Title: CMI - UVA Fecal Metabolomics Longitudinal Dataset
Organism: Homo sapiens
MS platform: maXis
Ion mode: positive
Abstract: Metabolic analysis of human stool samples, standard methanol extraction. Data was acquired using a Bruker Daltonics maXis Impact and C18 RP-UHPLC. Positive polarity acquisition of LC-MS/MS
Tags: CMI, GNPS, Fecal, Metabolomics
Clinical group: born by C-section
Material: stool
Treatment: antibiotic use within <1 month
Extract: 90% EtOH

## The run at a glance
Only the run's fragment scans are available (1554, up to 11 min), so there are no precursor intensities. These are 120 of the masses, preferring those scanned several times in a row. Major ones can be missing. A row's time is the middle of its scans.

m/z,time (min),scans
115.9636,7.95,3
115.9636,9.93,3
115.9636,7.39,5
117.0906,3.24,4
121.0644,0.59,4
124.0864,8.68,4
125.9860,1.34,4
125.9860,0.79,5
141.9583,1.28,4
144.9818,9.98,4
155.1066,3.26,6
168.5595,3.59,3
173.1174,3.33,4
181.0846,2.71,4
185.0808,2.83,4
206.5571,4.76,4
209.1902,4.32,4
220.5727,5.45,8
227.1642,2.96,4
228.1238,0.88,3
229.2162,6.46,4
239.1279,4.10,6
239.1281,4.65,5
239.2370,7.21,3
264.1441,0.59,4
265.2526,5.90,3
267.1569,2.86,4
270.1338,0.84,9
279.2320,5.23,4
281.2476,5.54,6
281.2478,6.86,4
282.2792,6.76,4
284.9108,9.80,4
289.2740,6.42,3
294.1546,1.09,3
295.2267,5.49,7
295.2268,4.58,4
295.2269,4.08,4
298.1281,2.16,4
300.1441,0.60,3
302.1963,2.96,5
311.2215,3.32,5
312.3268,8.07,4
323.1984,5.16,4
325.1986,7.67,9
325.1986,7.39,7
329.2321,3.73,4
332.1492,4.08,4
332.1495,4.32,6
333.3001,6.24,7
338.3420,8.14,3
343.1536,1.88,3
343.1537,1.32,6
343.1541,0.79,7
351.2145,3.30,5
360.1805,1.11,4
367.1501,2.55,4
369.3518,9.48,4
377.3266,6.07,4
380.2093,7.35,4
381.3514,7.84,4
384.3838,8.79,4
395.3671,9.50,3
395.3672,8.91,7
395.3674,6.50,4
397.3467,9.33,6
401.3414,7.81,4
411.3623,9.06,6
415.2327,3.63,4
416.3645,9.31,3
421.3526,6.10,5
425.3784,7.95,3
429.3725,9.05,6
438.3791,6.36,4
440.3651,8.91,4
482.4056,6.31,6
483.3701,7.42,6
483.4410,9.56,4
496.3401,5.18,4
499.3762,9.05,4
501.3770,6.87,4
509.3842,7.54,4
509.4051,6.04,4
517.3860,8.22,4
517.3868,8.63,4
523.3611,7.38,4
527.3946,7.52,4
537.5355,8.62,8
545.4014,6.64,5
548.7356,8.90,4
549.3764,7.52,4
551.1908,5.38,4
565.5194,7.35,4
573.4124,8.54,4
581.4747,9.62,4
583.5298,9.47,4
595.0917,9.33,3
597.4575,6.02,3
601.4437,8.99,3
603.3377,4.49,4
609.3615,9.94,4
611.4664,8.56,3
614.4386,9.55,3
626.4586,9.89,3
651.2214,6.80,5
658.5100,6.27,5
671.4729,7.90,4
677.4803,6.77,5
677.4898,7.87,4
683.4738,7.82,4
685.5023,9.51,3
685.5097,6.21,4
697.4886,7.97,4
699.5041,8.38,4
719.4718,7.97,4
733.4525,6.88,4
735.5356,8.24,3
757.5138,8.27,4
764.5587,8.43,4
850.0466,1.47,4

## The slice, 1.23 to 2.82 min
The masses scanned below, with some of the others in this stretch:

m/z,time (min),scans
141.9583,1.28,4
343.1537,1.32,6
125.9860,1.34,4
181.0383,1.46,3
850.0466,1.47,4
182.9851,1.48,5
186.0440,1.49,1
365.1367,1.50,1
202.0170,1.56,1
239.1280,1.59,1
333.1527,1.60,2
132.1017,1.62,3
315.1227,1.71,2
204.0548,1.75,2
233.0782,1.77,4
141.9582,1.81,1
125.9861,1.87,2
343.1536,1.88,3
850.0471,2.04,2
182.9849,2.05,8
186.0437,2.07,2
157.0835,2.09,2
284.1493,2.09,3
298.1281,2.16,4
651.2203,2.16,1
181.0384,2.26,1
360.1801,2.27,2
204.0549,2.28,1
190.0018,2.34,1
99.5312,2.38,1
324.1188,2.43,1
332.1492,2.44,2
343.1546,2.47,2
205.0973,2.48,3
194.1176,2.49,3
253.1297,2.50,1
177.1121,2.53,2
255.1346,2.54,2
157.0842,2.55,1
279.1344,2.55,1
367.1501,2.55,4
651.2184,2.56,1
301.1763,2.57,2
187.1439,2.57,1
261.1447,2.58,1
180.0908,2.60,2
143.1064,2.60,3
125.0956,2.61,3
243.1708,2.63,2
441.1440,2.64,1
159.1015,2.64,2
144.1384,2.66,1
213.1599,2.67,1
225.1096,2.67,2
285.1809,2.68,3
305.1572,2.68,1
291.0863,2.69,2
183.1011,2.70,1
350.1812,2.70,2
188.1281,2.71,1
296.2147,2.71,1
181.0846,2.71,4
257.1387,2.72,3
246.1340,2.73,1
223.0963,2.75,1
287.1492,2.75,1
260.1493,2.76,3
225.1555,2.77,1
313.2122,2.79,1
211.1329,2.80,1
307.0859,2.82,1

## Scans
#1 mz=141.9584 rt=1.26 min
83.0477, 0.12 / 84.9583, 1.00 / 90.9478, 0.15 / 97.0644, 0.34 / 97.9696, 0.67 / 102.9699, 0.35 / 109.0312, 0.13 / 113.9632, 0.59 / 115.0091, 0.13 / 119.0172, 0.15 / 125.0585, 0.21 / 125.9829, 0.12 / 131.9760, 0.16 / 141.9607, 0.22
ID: Reads as inorganic or metal-containing ion.

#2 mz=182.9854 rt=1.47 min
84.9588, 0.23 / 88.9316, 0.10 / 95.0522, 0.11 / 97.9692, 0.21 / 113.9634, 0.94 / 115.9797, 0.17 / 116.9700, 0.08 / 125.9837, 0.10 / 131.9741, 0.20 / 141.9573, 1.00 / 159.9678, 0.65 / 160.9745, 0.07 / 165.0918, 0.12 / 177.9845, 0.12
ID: Reads as inorganic or metal-containing ion.

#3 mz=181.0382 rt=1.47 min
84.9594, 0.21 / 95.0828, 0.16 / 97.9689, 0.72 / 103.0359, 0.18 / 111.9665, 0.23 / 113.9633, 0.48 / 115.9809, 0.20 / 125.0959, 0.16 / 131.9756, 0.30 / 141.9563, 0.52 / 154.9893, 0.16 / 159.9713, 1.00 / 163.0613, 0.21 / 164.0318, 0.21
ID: Reads as inorganic or metal-containing ion.

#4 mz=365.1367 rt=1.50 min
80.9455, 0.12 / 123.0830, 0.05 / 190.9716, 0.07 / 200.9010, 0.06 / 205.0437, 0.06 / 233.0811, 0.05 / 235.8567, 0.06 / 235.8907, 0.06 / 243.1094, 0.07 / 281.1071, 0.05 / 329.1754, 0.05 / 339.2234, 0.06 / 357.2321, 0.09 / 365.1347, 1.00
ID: Best ion formula, uncertain: C20H22NaO5+. This ion alone may not settle the call.

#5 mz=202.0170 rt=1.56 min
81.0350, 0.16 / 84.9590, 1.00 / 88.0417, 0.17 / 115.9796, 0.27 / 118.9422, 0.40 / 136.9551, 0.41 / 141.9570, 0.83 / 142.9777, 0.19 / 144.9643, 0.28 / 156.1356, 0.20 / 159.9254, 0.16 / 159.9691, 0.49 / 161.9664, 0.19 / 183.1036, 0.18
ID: Reads as inorganic or metal-containing ion.

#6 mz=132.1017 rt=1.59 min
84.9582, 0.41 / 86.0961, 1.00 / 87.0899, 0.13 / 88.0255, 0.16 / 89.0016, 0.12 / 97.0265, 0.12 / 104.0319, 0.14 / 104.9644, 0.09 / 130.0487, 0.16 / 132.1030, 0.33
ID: Likely formula C6H13NO2 ([M+H]+, ion C6H14NO2+).

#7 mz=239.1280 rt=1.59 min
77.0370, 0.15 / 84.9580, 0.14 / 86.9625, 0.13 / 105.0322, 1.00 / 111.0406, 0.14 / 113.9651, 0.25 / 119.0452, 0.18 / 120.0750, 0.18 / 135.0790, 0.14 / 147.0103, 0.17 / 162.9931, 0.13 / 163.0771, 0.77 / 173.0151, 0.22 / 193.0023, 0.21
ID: Best ion formula, uncertain: C13H19O4+. A better scan would help confirm this. Much of the strong signal is not assigned to this ion.

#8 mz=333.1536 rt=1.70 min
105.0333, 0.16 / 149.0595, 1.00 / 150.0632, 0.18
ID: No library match. Candidate ion formulas, none certain: C15H25O8+, score 0.31.

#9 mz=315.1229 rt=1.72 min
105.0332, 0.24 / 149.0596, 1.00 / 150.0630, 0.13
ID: Likely Diethylene glycol dibenzoate, O=C(OCCOCCOC(=O)c1ccccc1)c1ccccc1 (C18H18O5, [M+H]+).
Possible structures for C18H18O5 [M+H]+ (probability):
- Diethylene glycol dibenzoate, O=C(OCCOCCOC(=O)c1ccccc1)c1ccccc1, p=0.84
- none of these, p=0.16

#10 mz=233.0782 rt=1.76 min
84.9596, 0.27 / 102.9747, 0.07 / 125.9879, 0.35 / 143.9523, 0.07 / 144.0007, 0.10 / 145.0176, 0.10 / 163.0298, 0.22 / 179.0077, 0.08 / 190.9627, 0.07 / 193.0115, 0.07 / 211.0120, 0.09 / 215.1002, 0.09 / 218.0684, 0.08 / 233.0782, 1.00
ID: Ion formula C11H14NaO4+; adduct and structure open. This ion alone may not settle the call. Much of the strong signal is not assigned to this ion.

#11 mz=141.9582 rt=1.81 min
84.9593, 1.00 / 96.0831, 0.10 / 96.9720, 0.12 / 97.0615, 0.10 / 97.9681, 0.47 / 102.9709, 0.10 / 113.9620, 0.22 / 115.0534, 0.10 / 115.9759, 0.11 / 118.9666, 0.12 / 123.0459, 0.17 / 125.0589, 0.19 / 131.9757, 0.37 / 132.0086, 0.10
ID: Reads as inorganic or metal-containing ion.

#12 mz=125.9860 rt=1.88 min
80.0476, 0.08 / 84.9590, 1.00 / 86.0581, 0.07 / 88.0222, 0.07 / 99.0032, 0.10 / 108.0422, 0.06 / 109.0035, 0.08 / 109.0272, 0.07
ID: Reads as inorganic or metal-containing ion. A better scan would help confirm this.

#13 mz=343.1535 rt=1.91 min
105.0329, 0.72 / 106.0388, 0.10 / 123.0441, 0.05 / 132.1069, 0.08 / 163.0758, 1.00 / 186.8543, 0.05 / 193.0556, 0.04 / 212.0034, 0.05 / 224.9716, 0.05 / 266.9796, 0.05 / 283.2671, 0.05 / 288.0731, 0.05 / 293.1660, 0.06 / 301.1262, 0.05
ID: [M+H]+ of C20H22O5; probably Di(propylene glycol) dibenzoate, CC(COCC(C)OC(=O)c1ccccc1)OC(=O)c1ccccc1 or a near isomer.
Possible structures for C20H22O5 [M+H]+ (probability):
- Di(propylene glycol) dibenzoate, CC(COCC(C)OC(=O)c1ccccc1)OC(=O)c1ccccc1, p=0.43
- 2-(2-benzoyloxypropoxy)propyl benzoate, CC(COC(=O)c1ccccc1)OCC(C)OC(=O)c1ccccc1, p=0.10
- 3-(3-benzoyloxypropoxy)propyl benzoate, O=C(OCCCOCCCOC(=O)c1ccccc1)c1ccccc1, p=0.09
- 3-(2-benzoyloxypropoxy)propyl benzoate, CC(COCCCOC(=O)c1ccccc1)OC(=O)c1ccccc1, p=0.03
- none of these, p=0.35

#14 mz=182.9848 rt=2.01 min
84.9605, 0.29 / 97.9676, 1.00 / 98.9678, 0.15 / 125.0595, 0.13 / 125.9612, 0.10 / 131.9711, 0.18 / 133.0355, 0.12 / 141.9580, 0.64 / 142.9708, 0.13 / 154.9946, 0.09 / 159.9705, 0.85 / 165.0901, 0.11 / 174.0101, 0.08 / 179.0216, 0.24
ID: Reads as inorganic or metal-containing ion.

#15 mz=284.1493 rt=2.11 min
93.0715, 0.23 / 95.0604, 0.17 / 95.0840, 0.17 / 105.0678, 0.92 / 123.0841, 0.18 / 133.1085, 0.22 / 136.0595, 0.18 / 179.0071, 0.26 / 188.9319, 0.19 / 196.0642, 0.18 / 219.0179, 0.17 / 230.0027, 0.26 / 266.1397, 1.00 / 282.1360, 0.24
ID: Ion formula C14H22NO5+; adduct and structure open. A better scan would help confirm this. Much of the strong signal is not assigned to this ion.

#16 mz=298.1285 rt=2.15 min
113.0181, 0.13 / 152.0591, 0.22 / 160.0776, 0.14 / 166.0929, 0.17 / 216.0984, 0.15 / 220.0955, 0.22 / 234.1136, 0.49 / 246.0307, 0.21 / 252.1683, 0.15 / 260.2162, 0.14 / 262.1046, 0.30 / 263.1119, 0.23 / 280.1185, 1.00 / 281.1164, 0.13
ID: Best ion formula, uncertain: C14H20NO6+. Much of the strong signal is not assigned to this ion.

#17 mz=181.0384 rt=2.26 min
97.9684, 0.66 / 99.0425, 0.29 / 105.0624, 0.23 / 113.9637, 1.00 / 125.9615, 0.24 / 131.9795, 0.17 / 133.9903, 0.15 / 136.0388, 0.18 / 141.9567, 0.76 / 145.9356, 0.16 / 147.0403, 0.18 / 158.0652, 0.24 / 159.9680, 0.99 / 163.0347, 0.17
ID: Reads as inorganic or metal-containing ion. A better scan would help confirm this.

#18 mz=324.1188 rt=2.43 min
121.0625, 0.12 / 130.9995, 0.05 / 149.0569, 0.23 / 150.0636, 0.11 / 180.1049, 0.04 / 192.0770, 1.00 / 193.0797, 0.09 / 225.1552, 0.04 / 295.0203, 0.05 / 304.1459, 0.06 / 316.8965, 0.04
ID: Best ion formula, uncertain: C14H18N3O6+.

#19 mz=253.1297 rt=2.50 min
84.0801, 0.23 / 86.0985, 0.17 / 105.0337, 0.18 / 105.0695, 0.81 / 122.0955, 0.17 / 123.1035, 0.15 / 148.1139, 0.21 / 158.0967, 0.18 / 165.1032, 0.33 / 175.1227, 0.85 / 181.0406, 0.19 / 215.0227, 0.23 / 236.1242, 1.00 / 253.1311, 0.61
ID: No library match. No confident formula. Small ions: 105.0695 C8H9+, 84.0801 C5H10N+.

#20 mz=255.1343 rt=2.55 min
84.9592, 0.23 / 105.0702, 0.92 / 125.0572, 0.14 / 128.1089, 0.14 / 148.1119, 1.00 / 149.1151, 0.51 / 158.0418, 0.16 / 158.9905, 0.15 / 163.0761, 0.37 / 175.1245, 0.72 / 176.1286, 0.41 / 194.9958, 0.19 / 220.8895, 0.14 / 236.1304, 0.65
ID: Best ion formula, uncertain: C12H19N2O4+. A better scan would help confirm this.

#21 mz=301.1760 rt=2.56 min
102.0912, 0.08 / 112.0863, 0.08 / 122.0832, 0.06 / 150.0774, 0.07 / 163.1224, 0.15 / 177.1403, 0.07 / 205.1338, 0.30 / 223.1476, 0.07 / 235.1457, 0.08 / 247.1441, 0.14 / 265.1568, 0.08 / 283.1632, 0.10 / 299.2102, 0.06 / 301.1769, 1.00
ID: Best ion formula, uncertain: C14H25N2O5+.

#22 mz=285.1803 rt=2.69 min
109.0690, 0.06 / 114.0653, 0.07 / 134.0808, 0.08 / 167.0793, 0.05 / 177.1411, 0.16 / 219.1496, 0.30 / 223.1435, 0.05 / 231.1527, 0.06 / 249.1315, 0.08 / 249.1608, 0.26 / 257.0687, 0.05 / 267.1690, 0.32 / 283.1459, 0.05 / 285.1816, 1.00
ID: Ion formula C14H25N2O4+; adduct and structure open. A better scan would help confirm this.

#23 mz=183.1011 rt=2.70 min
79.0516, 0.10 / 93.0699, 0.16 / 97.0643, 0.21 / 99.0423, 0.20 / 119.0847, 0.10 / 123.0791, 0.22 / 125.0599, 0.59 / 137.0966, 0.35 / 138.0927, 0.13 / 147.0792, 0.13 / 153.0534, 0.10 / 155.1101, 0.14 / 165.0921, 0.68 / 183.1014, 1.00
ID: Likely formula C10H14O3 ([M+H]+, ion C10H15O3+). A better scan would help confirm this.

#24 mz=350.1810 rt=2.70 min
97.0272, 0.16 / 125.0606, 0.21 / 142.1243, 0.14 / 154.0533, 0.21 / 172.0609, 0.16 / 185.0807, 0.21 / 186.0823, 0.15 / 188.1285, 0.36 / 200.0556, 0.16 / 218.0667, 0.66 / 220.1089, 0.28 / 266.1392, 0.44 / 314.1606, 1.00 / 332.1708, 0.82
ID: Best ion formula, uncertain: C15H28NO8+.

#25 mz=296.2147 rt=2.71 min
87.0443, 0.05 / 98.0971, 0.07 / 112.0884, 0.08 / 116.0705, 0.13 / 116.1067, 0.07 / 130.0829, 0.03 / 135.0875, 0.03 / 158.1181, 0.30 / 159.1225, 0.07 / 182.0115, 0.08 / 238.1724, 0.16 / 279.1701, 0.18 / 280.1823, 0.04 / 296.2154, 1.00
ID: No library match. No confident formula. Small ions: 87.0443 C4H7O2+.

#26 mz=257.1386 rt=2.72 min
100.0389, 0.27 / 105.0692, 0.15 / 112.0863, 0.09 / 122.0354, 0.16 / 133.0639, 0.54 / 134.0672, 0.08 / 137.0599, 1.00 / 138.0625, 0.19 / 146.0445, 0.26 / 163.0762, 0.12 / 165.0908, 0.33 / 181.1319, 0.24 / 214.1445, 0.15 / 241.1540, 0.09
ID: Likely formula C13H20O5 ([M+H]+, ion C13H21O5+).
Possible structures for C13H20O5 [M+H]+ (probability):
- 2-[4-(3-Hydroxypropyl)-2-methoxyphenoxy]-1,3-propanediol, COc1cc(CCCO)ccc1OC(CO)CO, p=0.31
- 6-(3-hydroxy-4-methoxyphenyl)hexane-1,2,4-triol, COc1ccc(CCC(O)CC(O)CO)cc1O, p=0.05
- none of these, p=0.64

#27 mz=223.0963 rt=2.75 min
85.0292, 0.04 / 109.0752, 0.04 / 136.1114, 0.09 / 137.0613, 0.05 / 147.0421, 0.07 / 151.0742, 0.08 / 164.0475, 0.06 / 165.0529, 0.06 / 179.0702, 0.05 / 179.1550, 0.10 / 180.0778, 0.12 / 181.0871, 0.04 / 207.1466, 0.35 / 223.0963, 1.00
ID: Best ion formula, uncertain: C12H15O4+.

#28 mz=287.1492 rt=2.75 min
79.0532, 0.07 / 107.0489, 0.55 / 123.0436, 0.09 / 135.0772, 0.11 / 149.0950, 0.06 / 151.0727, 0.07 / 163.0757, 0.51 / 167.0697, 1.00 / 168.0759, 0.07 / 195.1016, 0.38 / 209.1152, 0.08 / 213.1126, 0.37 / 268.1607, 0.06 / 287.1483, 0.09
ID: [M+H]+ of C14H22O6; best candidate, uncertain: COc1cc(CCCO)cc(OC)c1OC(CO)CO.
Possible structures for C14H22O6 [M+H]+ (probability):
- COc1cc(CCCO)cc(OC)c1OC(CO)CO, p=0.62
- none of these, p=0.38

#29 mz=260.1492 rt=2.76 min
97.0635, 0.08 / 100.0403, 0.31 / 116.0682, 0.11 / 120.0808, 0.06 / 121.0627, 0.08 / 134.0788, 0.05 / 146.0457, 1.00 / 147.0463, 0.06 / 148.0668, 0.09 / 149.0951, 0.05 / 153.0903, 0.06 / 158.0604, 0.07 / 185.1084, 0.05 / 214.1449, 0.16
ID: Best ion formula, uncertain: C12H22NO5+.

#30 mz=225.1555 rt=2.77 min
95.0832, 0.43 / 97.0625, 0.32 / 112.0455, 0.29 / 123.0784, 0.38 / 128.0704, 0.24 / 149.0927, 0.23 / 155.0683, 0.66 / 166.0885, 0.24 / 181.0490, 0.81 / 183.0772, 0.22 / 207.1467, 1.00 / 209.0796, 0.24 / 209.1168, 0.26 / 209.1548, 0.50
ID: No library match. No confident formula.

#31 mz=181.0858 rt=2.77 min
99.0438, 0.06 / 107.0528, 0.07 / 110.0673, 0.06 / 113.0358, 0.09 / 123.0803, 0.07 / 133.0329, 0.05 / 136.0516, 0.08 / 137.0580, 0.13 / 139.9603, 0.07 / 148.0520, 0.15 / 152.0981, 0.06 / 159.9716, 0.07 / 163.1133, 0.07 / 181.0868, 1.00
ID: Likely formula C10H12O3 ([M+H]+, ion C10H13O3+).

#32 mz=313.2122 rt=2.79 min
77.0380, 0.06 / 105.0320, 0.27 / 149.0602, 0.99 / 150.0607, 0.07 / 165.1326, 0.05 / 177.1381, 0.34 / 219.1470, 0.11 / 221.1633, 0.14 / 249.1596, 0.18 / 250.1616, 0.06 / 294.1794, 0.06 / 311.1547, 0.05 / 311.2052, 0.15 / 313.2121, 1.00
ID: Best ion formula, uncertain: C16H29N2O4+.

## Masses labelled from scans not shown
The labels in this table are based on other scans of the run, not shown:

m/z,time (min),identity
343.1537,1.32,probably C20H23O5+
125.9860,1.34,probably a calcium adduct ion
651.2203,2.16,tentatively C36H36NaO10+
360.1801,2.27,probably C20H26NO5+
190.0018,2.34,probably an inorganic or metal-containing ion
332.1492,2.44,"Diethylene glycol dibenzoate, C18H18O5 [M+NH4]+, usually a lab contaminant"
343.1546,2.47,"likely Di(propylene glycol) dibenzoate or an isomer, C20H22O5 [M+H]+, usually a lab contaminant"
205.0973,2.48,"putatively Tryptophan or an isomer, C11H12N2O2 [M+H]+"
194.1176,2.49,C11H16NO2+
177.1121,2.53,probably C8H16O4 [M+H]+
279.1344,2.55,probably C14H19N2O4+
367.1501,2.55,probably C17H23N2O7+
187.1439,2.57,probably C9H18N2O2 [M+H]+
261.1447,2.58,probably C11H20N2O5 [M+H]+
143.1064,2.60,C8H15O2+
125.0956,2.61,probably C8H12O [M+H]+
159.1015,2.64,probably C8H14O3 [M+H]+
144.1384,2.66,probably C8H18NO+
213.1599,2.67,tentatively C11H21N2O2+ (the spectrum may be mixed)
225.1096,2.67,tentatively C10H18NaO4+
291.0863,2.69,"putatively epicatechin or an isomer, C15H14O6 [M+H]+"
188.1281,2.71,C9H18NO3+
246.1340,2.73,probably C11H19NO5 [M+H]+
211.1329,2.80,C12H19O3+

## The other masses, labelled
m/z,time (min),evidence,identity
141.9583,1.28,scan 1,probably an inorganic or metal-containing ion
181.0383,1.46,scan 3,probably an inorganic or metal-containing ion
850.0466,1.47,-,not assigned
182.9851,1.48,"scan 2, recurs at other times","probably an inorganic or metal-containing ion (perhaps background, or a peak's tail)"
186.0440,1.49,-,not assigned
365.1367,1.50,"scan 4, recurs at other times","tentatively C20H22NaO5+ (perhaps background, or a peak's tail)"
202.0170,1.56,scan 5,probably an inorganic or metal-containing ion
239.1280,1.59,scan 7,tentatively C13H19O4+ (the spectrum may be mixed)
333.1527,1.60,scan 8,not assigned
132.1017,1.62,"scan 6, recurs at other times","probably C6H13NO2 [M+H]+ (perhaps background, or a peak's tail)"
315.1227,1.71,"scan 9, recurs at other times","likely Diethylene glycol dibenzoate, C18H18O5 [M+H]+, usually a lab contaminant (perhaps background, or a peak's tail)"
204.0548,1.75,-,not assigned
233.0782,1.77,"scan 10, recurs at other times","probably C11H14NaO4+ (the spectrum may be mixed) (perhaps background, or a peak's tail)"
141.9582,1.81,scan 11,probably an inorganic or metal-containing ion
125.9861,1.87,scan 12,probably an inorganic or metal-containing ion
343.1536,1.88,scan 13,"likely Di(propylene glycol) dibenzoate or an isomer, C20H22O5 [M+H]+, usually a lab contaminant"
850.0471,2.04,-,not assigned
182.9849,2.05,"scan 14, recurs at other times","probably an inorganic or metal-containing ion (perhaps background, or a peak's tail)"
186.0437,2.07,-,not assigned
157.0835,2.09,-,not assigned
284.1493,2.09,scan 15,probably C14H22NO5+ (the spectrum may be mixed)
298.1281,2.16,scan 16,tentatively C14H20NO6+ (the spectrum may be mixed)
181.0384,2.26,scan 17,probably an inorganic or metal-containing ion
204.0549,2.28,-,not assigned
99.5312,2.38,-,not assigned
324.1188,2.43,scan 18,tentatively C14H18N3O6+
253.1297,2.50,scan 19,not assigned
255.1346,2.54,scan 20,tentatively C12H19N2O4+
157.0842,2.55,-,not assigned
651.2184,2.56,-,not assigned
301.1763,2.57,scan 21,tentatively C14H25N2O5+
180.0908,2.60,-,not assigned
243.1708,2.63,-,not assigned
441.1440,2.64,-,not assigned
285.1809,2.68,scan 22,probably C14H25N2O4+
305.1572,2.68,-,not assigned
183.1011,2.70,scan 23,probably C10H14O3 [M+H]+
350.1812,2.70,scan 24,tentatively C15H28NO8+
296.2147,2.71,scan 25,not assigned
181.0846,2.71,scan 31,probably C10H12O3 [M+H]+
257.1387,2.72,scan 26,probably C13H20O5 [M+H]+
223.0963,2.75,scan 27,tentatively C12H15O4+
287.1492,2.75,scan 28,"tentatively COc1cc(CCCO)cc(OC)c1OC(CO)CO, C14H22O6 [M+H]+"
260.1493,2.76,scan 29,tentatively C12H22NO5+
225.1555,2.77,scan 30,not assigned
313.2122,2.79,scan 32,tentatively C16H29N2O4+
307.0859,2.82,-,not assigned